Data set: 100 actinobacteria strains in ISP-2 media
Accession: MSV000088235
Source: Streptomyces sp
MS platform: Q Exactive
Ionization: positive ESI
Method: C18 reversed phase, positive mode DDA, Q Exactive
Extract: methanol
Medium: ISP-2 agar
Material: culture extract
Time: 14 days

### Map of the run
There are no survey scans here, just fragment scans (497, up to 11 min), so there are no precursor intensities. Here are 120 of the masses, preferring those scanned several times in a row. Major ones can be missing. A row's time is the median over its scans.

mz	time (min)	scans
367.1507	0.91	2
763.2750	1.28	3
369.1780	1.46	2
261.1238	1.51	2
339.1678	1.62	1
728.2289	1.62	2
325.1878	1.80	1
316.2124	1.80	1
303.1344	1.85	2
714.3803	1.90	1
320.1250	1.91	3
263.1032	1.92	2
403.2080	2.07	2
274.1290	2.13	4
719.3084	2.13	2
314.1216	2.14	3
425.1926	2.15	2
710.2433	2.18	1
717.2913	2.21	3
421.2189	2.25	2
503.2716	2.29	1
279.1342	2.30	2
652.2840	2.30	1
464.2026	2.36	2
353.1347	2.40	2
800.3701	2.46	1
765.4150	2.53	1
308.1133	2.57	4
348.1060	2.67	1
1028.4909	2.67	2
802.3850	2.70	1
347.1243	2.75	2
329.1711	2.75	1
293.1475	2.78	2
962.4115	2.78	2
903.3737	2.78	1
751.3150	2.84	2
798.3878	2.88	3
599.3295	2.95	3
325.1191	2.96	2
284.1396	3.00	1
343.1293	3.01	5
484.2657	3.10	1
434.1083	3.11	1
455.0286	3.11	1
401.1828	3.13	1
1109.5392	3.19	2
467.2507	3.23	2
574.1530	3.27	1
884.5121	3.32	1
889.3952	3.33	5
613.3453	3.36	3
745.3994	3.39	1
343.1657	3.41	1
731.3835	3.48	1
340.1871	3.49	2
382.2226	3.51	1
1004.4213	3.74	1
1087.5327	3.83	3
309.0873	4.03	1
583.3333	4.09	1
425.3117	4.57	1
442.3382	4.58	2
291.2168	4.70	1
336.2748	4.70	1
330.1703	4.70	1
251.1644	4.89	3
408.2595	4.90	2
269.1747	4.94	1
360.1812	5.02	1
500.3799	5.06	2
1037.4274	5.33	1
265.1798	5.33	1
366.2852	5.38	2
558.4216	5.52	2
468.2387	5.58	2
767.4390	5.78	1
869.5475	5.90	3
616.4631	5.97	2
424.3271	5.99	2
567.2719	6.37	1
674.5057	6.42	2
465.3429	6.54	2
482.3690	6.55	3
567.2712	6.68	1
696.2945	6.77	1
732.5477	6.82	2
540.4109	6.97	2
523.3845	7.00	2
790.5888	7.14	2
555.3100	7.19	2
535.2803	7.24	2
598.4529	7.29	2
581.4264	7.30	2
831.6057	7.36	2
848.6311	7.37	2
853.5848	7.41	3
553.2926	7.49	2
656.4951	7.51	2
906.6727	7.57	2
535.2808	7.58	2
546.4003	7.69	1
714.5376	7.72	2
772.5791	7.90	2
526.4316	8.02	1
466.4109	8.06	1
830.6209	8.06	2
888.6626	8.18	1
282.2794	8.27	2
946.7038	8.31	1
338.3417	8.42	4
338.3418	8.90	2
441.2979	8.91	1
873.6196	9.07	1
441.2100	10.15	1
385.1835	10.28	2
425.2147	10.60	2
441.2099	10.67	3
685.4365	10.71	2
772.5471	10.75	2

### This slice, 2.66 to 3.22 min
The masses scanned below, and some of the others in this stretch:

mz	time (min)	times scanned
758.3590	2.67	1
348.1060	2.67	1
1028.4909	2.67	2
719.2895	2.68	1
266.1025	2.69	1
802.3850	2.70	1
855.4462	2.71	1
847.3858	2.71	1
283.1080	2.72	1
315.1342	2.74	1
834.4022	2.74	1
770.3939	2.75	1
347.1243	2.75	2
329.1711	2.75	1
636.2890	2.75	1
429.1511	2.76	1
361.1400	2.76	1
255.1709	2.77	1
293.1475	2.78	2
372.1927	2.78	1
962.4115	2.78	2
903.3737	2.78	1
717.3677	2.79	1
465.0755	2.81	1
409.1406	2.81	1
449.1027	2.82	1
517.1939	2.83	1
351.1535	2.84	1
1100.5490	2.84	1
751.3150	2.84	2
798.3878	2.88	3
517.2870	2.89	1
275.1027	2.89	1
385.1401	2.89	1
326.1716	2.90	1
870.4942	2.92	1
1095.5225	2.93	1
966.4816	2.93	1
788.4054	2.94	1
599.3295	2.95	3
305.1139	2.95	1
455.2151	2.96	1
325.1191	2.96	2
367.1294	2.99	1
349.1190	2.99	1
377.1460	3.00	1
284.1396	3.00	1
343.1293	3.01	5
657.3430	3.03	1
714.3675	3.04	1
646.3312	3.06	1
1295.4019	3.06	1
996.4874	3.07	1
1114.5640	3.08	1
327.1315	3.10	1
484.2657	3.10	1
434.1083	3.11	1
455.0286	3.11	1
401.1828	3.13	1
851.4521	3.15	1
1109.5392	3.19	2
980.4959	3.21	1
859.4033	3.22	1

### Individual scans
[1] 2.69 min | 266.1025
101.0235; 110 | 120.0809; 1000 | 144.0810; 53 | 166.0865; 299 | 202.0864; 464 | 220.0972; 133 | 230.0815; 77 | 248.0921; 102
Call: Likely N-succinyl-phenylalanine, O=C(O)CCC(=O)NC(Cc1ccccc1)C(=O)O (C13H15NO5, [M+H]+). Likely class: Carboxylic acids and derivatives.
Candidates for C13H15NO5 [M+H]+, with the chance of each:
- N-succinyl-phenylalanine, O=C(O)CCC(=O)NC(Cc1ccccc1)C(=O)O (74%)
- none of these (26%)
Peak formulas, by exact mass:
- 101.0235 C4H5O3+ (loss of C9H11NO2)
- 120.0809 C8H10N+ phenylalanine immonium
- 144.0810 C10H10N+ (loss of C3H6O5)
- 166.0865 C9H12NO2+ (loss of C4H4O3)
- 202.0864 C12H12NO2+ (loss of CH2O2 + H2O)
- 220.0972 C12H14NO3+ (loss of CH2O2)
- 230.0815 C13H12NO3+ (loss of 2 H2O)
- 248.0921 C13H14NO4+ (loss of H2O)

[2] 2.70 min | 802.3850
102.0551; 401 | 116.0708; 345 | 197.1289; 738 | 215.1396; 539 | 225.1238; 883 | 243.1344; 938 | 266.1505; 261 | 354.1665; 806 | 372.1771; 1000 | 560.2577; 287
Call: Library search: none. No formula scored well. Fragments with one fitting formula: 116.0708 C5H10NO2+, 102.0551 C4H8NO2+.

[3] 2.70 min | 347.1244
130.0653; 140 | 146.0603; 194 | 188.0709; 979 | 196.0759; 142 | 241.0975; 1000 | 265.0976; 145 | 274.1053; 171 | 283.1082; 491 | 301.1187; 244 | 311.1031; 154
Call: Ion C17H19N2O6+, likely [M+H]+ of C17H18N2O6; structure open. Likely class: Carboxylic acids and derivatives.
Peak formulas, by exact mass:
- 130.0653 C9H8N+
- 146.0603 C9H8NO+
- 188.0709 C11H10NO2+ (loss of C6H9NO4)
- 196.0759 C13H10NO+ (loss of C4H9NO5)
- 241.0975 C14H13N2O2+ (loss of C3H6O4)
- 265.0976 C16H13N2O2+
- 283.1082 C16H15N2O3+ (loss of CH2O2 + H2O)
- 301.1187 C16H17N2O4+ (loss of CH2O2)
- 311.1031 C17H15N2O4+ (loss of 2 H2O)

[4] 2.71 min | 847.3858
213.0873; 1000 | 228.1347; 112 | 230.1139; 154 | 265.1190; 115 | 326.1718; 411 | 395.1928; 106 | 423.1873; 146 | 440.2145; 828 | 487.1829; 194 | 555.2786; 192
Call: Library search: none. No formula scored well.

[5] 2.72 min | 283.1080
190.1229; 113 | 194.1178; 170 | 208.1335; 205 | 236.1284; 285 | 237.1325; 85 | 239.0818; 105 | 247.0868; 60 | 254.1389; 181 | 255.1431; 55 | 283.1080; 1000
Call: Ion C16H15N2O3+, likely [M+H]+ of C16H14N2O3; structure open.

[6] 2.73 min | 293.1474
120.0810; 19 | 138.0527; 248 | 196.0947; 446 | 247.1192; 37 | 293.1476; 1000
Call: Ion C13H22N2NaO4+, likely [M+Na]+ of C13H22N2O4; structure open. Likely class: Carboxylic acids and derivatives.
Candidates for C13H22N2O4 [M+Na]+, with the chance of each:
- CCC(C)C(NC(C)=O)C(=O)N1CCCC1C(=O)O (in silico) (6%)
- CC(=O)NC(CC(C)C)C(=O)N1CCCC1C(=O)O (4%)
- none of these (90%)
Peak formulas, by exact mass:
- 120.0810 C8H10N+ (loss of C5H12NNaO4)
- 138.0527 C5H9NNaO2+ (loss of C8H13NO2)
- 196.0947 C8H15NNaO3+ (loss of C5H7NO)
- 293.1476 C13H22N2NaO4+ precursor

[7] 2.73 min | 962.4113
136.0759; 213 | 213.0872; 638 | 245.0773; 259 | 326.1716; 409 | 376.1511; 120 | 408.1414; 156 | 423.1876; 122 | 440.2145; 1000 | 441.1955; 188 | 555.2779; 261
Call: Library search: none. No formula scored well. Fragments with one fitting formula: 136.0759 C8H10NO+. Commonly read as 136.0759 (tyrosine immonium), though other structures fit.

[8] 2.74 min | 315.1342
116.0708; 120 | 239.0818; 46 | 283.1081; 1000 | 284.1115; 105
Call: Ion formula C17H19N2O4+; adduct and structure open. Likely class: Harmala alkaloids.
Peak formulas, by exact mass:
- 116.0708 C5H10NO2+ (loss of C12H9NO2)
- 239.0818 C14H11N2O2+ (loss of C3H8O2)
- 283.1081 C16H15N2O3+ (loss of CH4O)

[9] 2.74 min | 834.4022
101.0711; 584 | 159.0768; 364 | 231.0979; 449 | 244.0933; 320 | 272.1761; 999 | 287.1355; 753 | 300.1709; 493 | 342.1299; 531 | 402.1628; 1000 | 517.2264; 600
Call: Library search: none. No formula scored well. Fragments with one fitting formula: 101.0711 C4H9N2O+.

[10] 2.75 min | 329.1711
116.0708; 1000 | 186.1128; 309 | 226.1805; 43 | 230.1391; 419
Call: Ion C15H25N2O6+, likely [M+H]+ of C15H24N2O6; structure open. Likely class: Carboxylic acids and derivatives.
Candidates for C15H24N2O6 [M+H]+, with the chance of each:
- CCC(C)C(NC(=O)CCC(=O)O)C(=O)N1CCCC1C(=O)O (in silico) (16%)
- CC(C)CC(NC(=O)CC(O)C=O)C(=O)N1CCCC1C(=O)O (5%)
- none of these (79%)
Peak formulas, by exact mass:
- 116.0708 C5H10NO2+
- 186.1128 C9H16NO3+ (loss of C6H9NO3)
- 226.1805 C13H24NO2+ (loss of C2HNO4)
- 230.1391 C11H20NO4+ (loss of C4H5NO2)

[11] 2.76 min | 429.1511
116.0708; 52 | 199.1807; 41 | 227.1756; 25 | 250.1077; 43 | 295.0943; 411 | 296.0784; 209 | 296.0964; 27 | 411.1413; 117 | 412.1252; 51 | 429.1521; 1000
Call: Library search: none. Tentative formulas, best first: C19H29N2O5S2+, score 0.33. Precursor loses NH3 to 412.1252, H2O to 411.1413. Fragments with one fitting formula: 116.0708 C5H10NO2+.

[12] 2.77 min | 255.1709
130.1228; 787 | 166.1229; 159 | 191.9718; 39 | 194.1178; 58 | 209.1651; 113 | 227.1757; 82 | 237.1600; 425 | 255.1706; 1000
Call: Ion C13H23N2O3+, likely [M+H]+ of C13H22N2O3; structure open. Likely class: Carboxylic acids and derivatives.
Peak formulas, by exact mass:
- 130.1228 C7H16NO+ (loss of C6H7NO2)
- 166.1229 C10H16NO+ (loss of C3H7NO2)
- 194.1178 C11H16NO2+ (loss of C2H7NO)
- 209.1651 C12H21N2O+ (loss of CH2O2)
- 227.1757 C12H23N2O2+ (loss of CO)
- 237.1600 C13H21N2O2+ (loss of H2O)
- 255.1706 C13H23N2O3+ precursor

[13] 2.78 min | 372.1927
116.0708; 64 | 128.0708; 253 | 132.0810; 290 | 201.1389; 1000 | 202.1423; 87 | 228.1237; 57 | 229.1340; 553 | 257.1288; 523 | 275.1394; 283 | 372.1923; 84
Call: Ion C20H26N3O4+, likely [M+H]+ of C20H25N3O4; structure open. Likely class: Carboxylic acids and derivatives.
Peak formulas, by exact mass:
- 116.0708 C5H10NO2+
- 128.0708 C6H10NO2+
- 132.0810 C9H10N+
- 201.1389 C13H17N2+ (loss of C7H9NO4)
- 228.1237 C11H18NO4+ (loss of C9H8N2)
- 229.1340 C14H17N2O+ (loss of C6H9NO3)
- 257.1288 C15H17N2O2+ (loss of C5H9NO2)
- 275.1394 C15H19N2O3+ (loss of C5H7NO)
- 372.1923 C20H26N3O4+ precursor

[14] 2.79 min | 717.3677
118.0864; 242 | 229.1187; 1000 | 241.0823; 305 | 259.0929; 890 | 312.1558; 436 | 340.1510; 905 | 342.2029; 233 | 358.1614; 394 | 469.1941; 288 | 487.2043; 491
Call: Best ion formula, uncertain: C31H53N6O13+.
Candidates for C31H52N6O13 [M+H]+, with the chance of each:
- CC(C)CC(NC(=O)C(CC(=O)O)NC(=O)C(CC(C)C)NC(=O)C(CCC(=O)O)NC(=O)C(CC(C)C)NC(=O)C(N)CC(=O)O)C(=O)O (12%)
- CCC(C)C(N)C(=O)NC(CCC(=O)O)C(=O)NC(CCC(=O)O)C(=O)NC(CCC(=O)O)C(=O)NC(C(=O)NC(C(=O)O)C(C)C)C(C)C (in silico) (5%)
- CC(C)CC(NC(=O)C(CCC(=O)O)NC(=O)C(NC(=O)C(CCC(=O)O)NC(=O)C(CCC(=O)O)NC(=O)C(N)C(C)C)C(C)C)C(=O)O (in silico) (3%)
- none of these (80%)
Peak formulas, by exact mass:
- 118.0864 C5H12NO2+
- 312.1558 C14H22N3O5+
- 340.1510 C15H22N3O6+
- 342.2029 C16H28N3O5+
- 358.1614 C15H24N3O7+
- 487.2043 C20H31N4O10+

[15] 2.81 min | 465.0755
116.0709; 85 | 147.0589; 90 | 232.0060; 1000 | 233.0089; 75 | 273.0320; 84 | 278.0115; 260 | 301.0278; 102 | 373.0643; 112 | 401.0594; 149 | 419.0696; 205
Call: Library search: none. Tentative formulas, best first: C23H17N2O7S+, score 0.37; C20H18FN2O8S+, score 0.18. Precursor loses CH2O2 to 419.0696, CH2O2 + H2O to 401.0594. Fragments with one fitting formula: 116.0709 C5H10NO2+.

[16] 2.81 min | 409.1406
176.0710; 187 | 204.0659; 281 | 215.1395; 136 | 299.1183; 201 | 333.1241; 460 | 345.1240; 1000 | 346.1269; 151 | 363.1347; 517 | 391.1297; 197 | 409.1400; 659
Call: Ion C22H21N2O6+, likely [M+H]+ of C22H20N2O6; structure open.
Peak formulas, by exact mass:
- 176.0710 C10H10NO2+
- 204.0659 C11H10NO3+
- 299.1183 C20H15N2O+ (loss of C2H6O5)
- 333.1241 C20H17N2O3+ (loss of C2H4O3)
- 345.1240 C21H17N2O3+ (loss of CH2O2 + H2O)
- 363.1347 C21H19N2O4+ (loss of CH2O2)
- 391.1297 C22H19N2O5+ (loss of H2O)
- 409.1400 C22H21N2O6+ precursor

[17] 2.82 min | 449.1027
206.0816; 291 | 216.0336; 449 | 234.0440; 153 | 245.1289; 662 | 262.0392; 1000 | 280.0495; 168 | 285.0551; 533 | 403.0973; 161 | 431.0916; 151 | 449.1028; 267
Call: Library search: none. Tentative formulas, best first: C22H23Cl2N2O4+, score 0.33; C20H21N2O8S+, score 0.27; C20H23N2O6P2+, score 0.11. Precursor loses H2O to 431.0916, CH2O2 to 403.0973.

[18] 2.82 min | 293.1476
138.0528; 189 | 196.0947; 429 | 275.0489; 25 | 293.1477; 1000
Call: Ion C13H22N2NaO4+, likely [M+Na]+ of C13H22N2O4; structure open. Likely class: Carboxylic acids and derivatives.
Candidates for C13H22N2O4 [M+Na]+, with the chance of each:
- CCC(C)C(NC(C)=O)C(=O)N1CCCC1C(=O)O (in silico) (6%)
- CC(=O)NC(CC(C)C)C(=O)N1CCCC1C(=O)O (4%)
- none of these (90%)
Peak formulas, by exact mass:
- 138.0528 C5H9NNaO2+ (loss of C8H13NO2)
- 196.0947 C8H15NNaO3+ (loss of C5H7NO)
- 293.1477 C13H22N2NaO4+ precursor

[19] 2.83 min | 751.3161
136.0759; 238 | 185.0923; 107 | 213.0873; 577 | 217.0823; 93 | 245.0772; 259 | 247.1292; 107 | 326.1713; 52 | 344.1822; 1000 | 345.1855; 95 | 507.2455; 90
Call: Tentatively CC(C)C(NC(=O)C(N)CCC(=O)O)C(=O)NC(CC(=O)O)C(=O)N1CCCC1C(=O)NC(CCC(=O)O)C(=O)NC(Cc1ccc(O)cc1)C(=O)O or a related isomer (C33H46N6O14, [M+H]+). Likely class: Polypeptides.
Peak formulas, by exact mass:
- 136.0759 C8H10NO+
- 185.0923 C8H13N2O3+
- 326.1713 C15H24N3O5+
- 344.1822 C15H26N3O6+

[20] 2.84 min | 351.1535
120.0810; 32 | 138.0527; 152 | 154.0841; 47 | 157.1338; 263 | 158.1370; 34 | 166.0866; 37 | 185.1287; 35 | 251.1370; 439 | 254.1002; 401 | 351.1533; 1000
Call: Best ion formula, uncertain: C15H24N2NaO6+. Likely class: Carboxylic acids and derivatives.
Peak formulas, by exact mass:
- 120.0810 C8H10N+
- 138.0527 C5H9NNaO2+
- 154.0841 C6H13NNaO2+ (loss of C9H11NO4)
- 157.1338 C8H17N2O+ (loss of C7H7NaO5)
- 166.0866 C9H12NO2+ (loss of C6H12NNaO4)
- 185.1287 C9H17N2O2+ (loss of C6H7NaO4)
- 251.1370 C11H20N2NaO3+ (loss of C4H4O3)
- 254.1002 C10H17NNaO5+ (loss of C5H7NO)
- 351.1533 C15H24N2NaO6+ precursor

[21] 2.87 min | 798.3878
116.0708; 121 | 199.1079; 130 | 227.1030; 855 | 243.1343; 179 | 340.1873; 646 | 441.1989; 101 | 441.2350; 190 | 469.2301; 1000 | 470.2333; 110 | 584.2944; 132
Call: Ion C35H56N7O14+, likely [M+H]+ of C35H55N7O14; structure open.
Peak formulas, by exact mass:
- 116.0708 C5H10NO2+
- 199.1079 C9H15N2O3+

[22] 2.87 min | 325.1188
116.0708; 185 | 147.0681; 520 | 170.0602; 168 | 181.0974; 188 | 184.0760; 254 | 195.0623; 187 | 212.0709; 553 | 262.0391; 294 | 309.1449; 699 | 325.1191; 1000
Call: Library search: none. No formula scored well. Fragments with one fitting formula: 116.0708 C5H10NO2+.

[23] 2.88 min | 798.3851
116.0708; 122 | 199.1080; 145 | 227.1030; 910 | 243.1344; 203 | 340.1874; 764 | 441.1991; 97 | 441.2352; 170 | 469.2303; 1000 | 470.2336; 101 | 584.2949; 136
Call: Ion C35H56N7O14+, likely [M+H]+ of C35H55N7O14; structure open.
Peak formulas, by exact mass:
- 116.0708 C5H10NO2+
- 199.1080 C9H15N2O3+

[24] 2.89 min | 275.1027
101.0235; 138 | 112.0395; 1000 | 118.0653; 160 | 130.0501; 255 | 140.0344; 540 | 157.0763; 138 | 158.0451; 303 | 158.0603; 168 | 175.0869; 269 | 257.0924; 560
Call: Ion C14H15N2O4+, likely [M+H]+ of C14H14N2O4; structure open.
Candidates for C14H14N2O4 [M+H]+, with the chance of each:
- O=C(O)CCC(=O)NCC(=O)c1c[nH]c2ccccc12 (in silico) (22%)
- none of these (78%)
Peak formulas, by exact mass:
- 101.0235 C4H5O3+ (loss of C10H10N2O)
- 112.0395 C5H6NO2+ (loss of C9H9NO2)
- 118.0653 C8H8N+ (loss of C6H7NO4)
- 130.0501 C5H8NO3+ (loss of C9H7NO)
- 140.0344 C6H6NO3+ (loss of C8H9NO)
- 157.0763 C10H9N2+ (loss of C4H6O4)
- 158.0451 C6H8NO4+ (loss of C8H7N)
- 158.0603 C10H8NO+ (loss of C4H7NO3)
- 175.0869 C10H11N2O+ (loss of C4H4O3)
- 257.0924 C14H13N2O3+ (loss of H2O)

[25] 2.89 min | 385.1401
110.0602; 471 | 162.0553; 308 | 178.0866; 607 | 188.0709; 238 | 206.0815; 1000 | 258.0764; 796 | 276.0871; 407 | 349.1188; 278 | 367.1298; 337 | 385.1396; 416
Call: Ion C20H21N2O6+, likely [M+H]+ of C20H20N2O6; structure open.
Peak formulas, by exact mass:
- 110.0602 C6H8NO+
- 162.0553 C9H8NO2+
- 178.0866 C10H12NO2+
- 188.0709 C11H10NO2+ (loss of C9H11NO4)
- 206.0815 C11H12NO3+ (loss of C9H9NO3)
- 258.0764 C14H12NO4+ (loss of C6H9NO2)
- 276.0871 C14H14NO5+ (loss of C6H7NO)
- 349.1188 C20H17N2O4+ (loss of 2 H2O)
- 367.1298 C20H19N2O5+ (loss of H2O)
- 385.1396 C20H21N2O6+ precursor

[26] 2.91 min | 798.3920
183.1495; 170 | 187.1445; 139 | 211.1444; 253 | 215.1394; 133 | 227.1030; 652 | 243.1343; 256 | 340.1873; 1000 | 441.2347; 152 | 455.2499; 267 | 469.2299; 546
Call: Ion C35H56N7O14+, likely [M+H]+ of C35H55N7O14; structure open.
Peak formulas, by exact mass:
- 183.1495 C10H19N2O+
- 187.1445 C9H19N2O2+
- 211.1444 C11H19N2O2+
- 215.1394 C10H19N2O3+

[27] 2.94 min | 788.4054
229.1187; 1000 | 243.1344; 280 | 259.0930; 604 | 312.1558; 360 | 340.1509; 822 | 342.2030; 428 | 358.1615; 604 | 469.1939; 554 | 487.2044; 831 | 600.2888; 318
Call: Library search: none. No formula scored well.

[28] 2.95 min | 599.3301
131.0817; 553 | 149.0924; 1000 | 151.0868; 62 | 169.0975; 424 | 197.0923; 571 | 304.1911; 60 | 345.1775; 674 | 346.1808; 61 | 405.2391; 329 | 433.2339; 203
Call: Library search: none. Tentative formulas, best first: C33H47N2O8+, score 0.11. Fragments with one fitting formula: 151.0868 C8H11N2O+, 131.0817 C5H11N2O2+.

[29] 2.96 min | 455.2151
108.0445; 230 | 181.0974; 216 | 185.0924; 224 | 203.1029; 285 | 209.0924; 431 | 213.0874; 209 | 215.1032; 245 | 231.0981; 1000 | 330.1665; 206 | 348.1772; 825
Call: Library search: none. Tentative formulas, best first: C23H32N2NaO6+, score 0.32. Fragments with one fitting formula: 108.0445 C6H6NO+.

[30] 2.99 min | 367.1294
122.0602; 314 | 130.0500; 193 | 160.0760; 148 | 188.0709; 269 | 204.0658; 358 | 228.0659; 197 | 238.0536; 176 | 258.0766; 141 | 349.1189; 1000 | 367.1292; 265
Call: Ion C20H19N2O5+, likely [M+H]+ of C20H18N2O5; structure open.
Peak formulas, by exact mass:
- 122.0602 C7H8NO+
- 130.0500 C5H8NO3+
- 160.0760 C10H10NO+
- 188.0709 C11H10NO2+ (loss of C9H9NO3)
- 204.0658 C11H10NO3+ (loss of C9H9NO2)
- 228.0659 C13H10NO3+ (loss of C7H9NO2)
- 258.0766 C14H12NO4+ (loss of C6H7NO)
- 349.1189 C20H17N2O4+ (loss of H2O)
- 367.1292 C20H19N2O5+ precursor

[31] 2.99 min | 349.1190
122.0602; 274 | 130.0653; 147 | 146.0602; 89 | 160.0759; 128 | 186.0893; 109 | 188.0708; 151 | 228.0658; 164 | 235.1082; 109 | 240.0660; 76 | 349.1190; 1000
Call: Appears at about the same time as scan 30, and together they fit one molecule, C20H18N2O5, as [M+H]+ there and [M+H-H2O]+ here. That would make the ion C20H17N2O4+.
Peak formulas, by exact mass:
- 122.0602 C7H8NO+
- 130.0653 C9H8N+
- 146.0602 C9H8NO+
- 160.0759 C10H10NO+ (loss of C10H7NO3)
- 188.0708 C11H10NO2+ (loss of C9H7NO2)
- 228.0658 C13H10NO3+ (loss of C7H7NO)
- 240.0660 C14H10NO3+ (loss of C6H7NO)
- 349.1190 C20H17N2O4+ precursor

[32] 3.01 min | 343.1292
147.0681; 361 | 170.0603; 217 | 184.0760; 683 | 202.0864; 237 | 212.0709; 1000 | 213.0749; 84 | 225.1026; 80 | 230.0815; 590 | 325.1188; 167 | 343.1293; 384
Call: C18H19N2O5+ fits the precursor's mass; [M+H]+ of C18H18N2O5. Structure not assigned.
Peak formulas, by exact mass:
- 147.0681 C9H9NO+•
- 170.0603 C11H8NO+ (loss of C7H11NO4)
- 184.0760 C12H10NO+ (loss of C6H9NO4)
- 202.0864 C12H12NO2+ (loss of C6H7NO3)
- 212.0709 C13H10NO2+ (loss of C5H9NO3)
- 225.1026 C14H13N2O+ (loss of C4H6O4)
- 230.0815 C13H12NO3+ (loss of C5H7NO2)
- 325.1188 C18H17N2O4+ (loss of H2O)
- 343.1293 C18H19N2O5+ precursor

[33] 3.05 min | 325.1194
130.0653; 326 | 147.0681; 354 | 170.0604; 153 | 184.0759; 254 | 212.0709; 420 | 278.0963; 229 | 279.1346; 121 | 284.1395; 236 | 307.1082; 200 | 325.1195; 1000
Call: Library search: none. No formula scored well. Precursor loses H2O to 307.1082. Fragments with one fitting formula: 130.0653 C9H8N+. Commonly read as 130.0653 (indole methylene), though other structures fit.

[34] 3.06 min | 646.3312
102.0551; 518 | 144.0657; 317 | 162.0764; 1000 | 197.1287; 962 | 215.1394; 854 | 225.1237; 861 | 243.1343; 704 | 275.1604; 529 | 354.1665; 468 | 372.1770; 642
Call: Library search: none. No formula scored well. Fragments with one fitting formula: 144.0657 C6H10NO3+, 102.0551 C4H8NO2+.

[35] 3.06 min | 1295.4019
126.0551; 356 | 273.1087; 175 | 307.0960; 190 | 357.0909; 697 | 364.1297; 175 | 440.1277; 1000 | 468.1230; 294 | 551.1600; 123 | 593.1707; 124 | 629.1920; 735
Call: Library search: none. No formula scored well. Fragments with one fitting formula: 126.0551 C6H8NO2+.

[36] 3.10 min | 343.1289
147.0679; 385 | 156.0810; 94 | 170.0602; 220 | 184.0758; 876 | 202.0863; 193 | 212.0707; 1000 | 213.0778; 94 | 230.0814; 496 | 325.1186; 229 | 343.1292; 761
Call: C18H19N2O5+ fits the precursor's mass; [M+H]+ of C18H18N2O5. Structure not assigned.
Peak formulas, by exact mass:
- 147.0679 C9H9NO+•
- 156.0810 C11H10N+ (loss of C7H9NO5)
- 170.0602 C11H8NO+ (loss of C7H11NO4)
- 184.0758 C12H10NO+ (loss of C6H9NO4)
- 202.0863 C12H12NO2+ (loss of C6H7NO3)
- 212.0707 C13H10NO2+ (loss of C5H9NO3)
- 230.0814 C13H12NO3+ (loss of C5H7NO2)
- 325.1186 C18H17N2O4+ (loss of H2O)
- 343.1292 C18H19N2O5+ precursor

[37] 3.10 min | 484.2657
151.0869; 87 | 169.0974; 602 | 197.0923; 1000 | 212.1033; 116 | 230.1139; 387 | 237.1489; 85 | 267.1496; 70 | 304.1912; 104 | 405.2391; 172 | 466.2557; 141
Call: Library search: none. No formula scored well. Precursor loses H2O to 466.2557. Fragments with one fitting formula: 151.0869 C8H11N2O+.

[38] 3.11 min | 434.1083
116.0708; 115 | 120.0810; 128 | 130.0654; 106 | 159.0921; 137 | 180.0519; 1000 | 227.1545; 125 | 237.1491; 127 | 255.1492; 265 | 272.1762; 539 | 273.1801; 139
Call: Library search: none. No formula scored well. Fragments with one fitting formula: 159.0921 C10H11N2+, 130.0654 C9H8N+, 120.0810 C8H10N+, 116.0708 C5H10NO2+.

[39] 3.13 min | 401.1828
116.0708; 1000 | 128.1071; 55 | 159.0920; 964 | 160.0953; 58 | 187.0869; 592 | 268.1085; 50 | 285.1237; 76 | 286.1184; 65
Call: Ion C20H25N4O5+, likely [M+H]+ of C20H24N4O5; structure open.
Candidates for C20H24N4O5 [M+H]+, with the chance of each:
- CC(=O)NCC(=O)NC(Cc1c[nH]c2ccccc12)C(=O)N1CCCC1C(=O)O (in silico) (24%)
- none of these (76%)
Peak formulas, by exact mass:
- 116.0708 C5H10NO2+
- 128.1071 C7H14NO+
- 159.0920 C10H11N2+
- 187.0869 C11H11N2O+
- 268.1085 C15H14N3O2+ (loss of C5H11NO3)
- 285.1237 C16H17N2O3+ (loss of C4H8N2O2)
- 286.1184 C15H16N3O3+ (loss of C5H9NO2)

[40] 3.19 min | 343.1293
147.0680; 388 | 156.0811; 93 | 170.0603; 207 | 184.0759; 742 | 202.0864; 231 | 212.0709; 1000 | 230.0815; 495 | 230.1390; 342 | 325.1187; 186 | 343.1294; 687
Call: Formula only (level 4): C18H18N2O5, [M+H]+.
Peak formulas, by exact mass:
- 147.0680 C9H9NO+•
- 156.0811 C11H10N+ (loss of C7H9NO5)
- 170.0603 C11H8NO+ (loss of C7H11NO4)
- 184.0759 C12H10NO+ (loss of C6H9NO4)
- 202.0864 C12H12NO2+ (loss of C6H7NO3)
- 212.0709 C13H10NO2+ (loss of C5H9NO3)
- 230.0815 C13H12NO3+ (loss of C5H7NO2)
- 325.1187 C18H17N2O4+ (loss of H2O)
- 343.1294 C18H19N2O5+ precursor

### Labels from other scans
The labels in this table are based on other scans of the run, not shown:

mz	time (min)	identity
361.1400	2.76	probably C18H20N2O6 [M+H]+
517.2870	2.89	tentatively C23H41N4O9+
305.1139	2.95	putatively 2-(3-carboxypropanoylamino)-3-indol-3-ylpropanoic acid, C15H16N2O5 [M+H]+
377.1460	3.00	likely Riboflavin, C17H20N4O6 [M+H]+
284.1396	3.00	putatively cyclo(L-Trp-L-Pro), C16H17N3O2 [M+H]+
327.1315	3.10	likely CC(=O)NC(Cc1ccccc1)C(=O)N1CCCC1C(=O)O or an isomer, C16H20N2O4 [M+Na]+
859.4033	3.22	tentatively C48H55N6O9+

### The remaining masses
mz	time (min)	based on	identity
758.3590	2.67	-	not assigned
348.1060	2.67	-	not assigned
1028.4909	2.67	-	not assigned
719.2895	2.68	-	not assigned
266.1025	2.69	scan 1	likely N-succinyl-phenylalanine, C13H15NO5 [M+H]+
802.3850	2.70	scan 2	not assigned
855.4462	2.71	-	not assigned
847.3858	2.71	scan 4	not assigned
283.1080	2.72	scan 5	probably C16H14N2O3 [M+H]+
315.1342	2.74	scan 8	C17H19N2O4+
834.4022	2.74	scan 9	not assigned
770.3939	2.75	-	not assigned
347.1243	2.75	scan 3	probably C17H18N2O6 [M+H]+
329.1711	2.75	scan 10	probably C15H24N2O6 [M+H]+
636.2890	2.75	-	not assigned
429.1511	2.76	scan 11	not assigned
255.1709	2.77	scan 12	probably C13H22N2O3 [M+H]+
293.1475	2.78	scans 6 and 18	probably C13H22N2O4 [M+Na]+
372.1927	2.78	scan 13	probably C20H25N3O4 [M+H]+
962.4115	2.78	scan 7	not assigned
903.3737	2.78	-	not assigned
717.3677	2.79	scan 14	tentatively C31H53N6O13+
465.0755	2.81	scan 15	not assigned
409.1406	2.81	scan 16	probably C22H20N2O6 [M+H]+
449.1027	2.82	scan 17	not assigned
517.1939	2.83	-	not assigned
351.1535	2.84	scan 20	tentatively C15H24N2NaO6+
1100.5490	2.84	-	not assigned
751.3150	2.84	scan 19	tentatively CC(C)C(NC(=O)C(N)CCC(=O)O)C(=O)NC(CC(=O)O)C(=O)N1CCCC1C(=O)NC(CCC(=O)O)C(=O)NC(Cc1ccc(O)cc1)C(=O)O or an isomer, C33H46N6O14 [M+H]+
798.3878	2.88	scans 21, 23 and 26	probably C35H55N7O14 [M+H]+
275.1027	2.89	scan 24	probably C14H14N2O4 [M+H]+
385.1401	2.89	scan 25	probably C20H20N2O6 [M+H]+
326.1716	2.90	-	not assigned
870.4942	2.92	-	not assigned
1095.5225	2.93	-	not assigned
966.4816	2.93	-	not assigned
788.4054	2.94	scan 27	not assigned
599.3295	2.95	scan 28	not assigned
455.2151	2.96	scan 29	not assigned
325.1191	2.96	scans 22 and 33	not assigned
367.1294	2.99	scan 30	probably C20H18N2O5 [M+H]+
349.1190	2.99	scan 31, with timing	probably [M+H-H2O]+ of the molecule that gives 367.1294 (C20H18N2O5)
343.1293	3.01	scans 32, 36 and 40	probably C18H18N2O5 [M+H]+
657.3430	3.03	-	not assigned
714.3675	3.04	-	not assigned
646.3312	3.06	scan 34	not assigned
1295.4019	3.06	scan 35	not assigned
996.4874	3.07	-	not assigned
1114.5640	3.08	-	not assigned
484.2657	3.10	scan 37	not assigned
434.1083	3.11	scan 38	not assigned
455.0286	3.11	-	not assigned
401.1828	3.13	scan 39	probably C20H24N4O5 [M+H]+
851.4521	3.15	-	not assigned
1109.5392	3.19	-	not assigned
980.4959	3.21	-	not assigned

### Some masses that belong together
- At 2.99 min, 2 masses probably come from one molecule, C20H18N2O5: 367.1294 [M+H]+ and 349.1190 [M+H-H2O]+.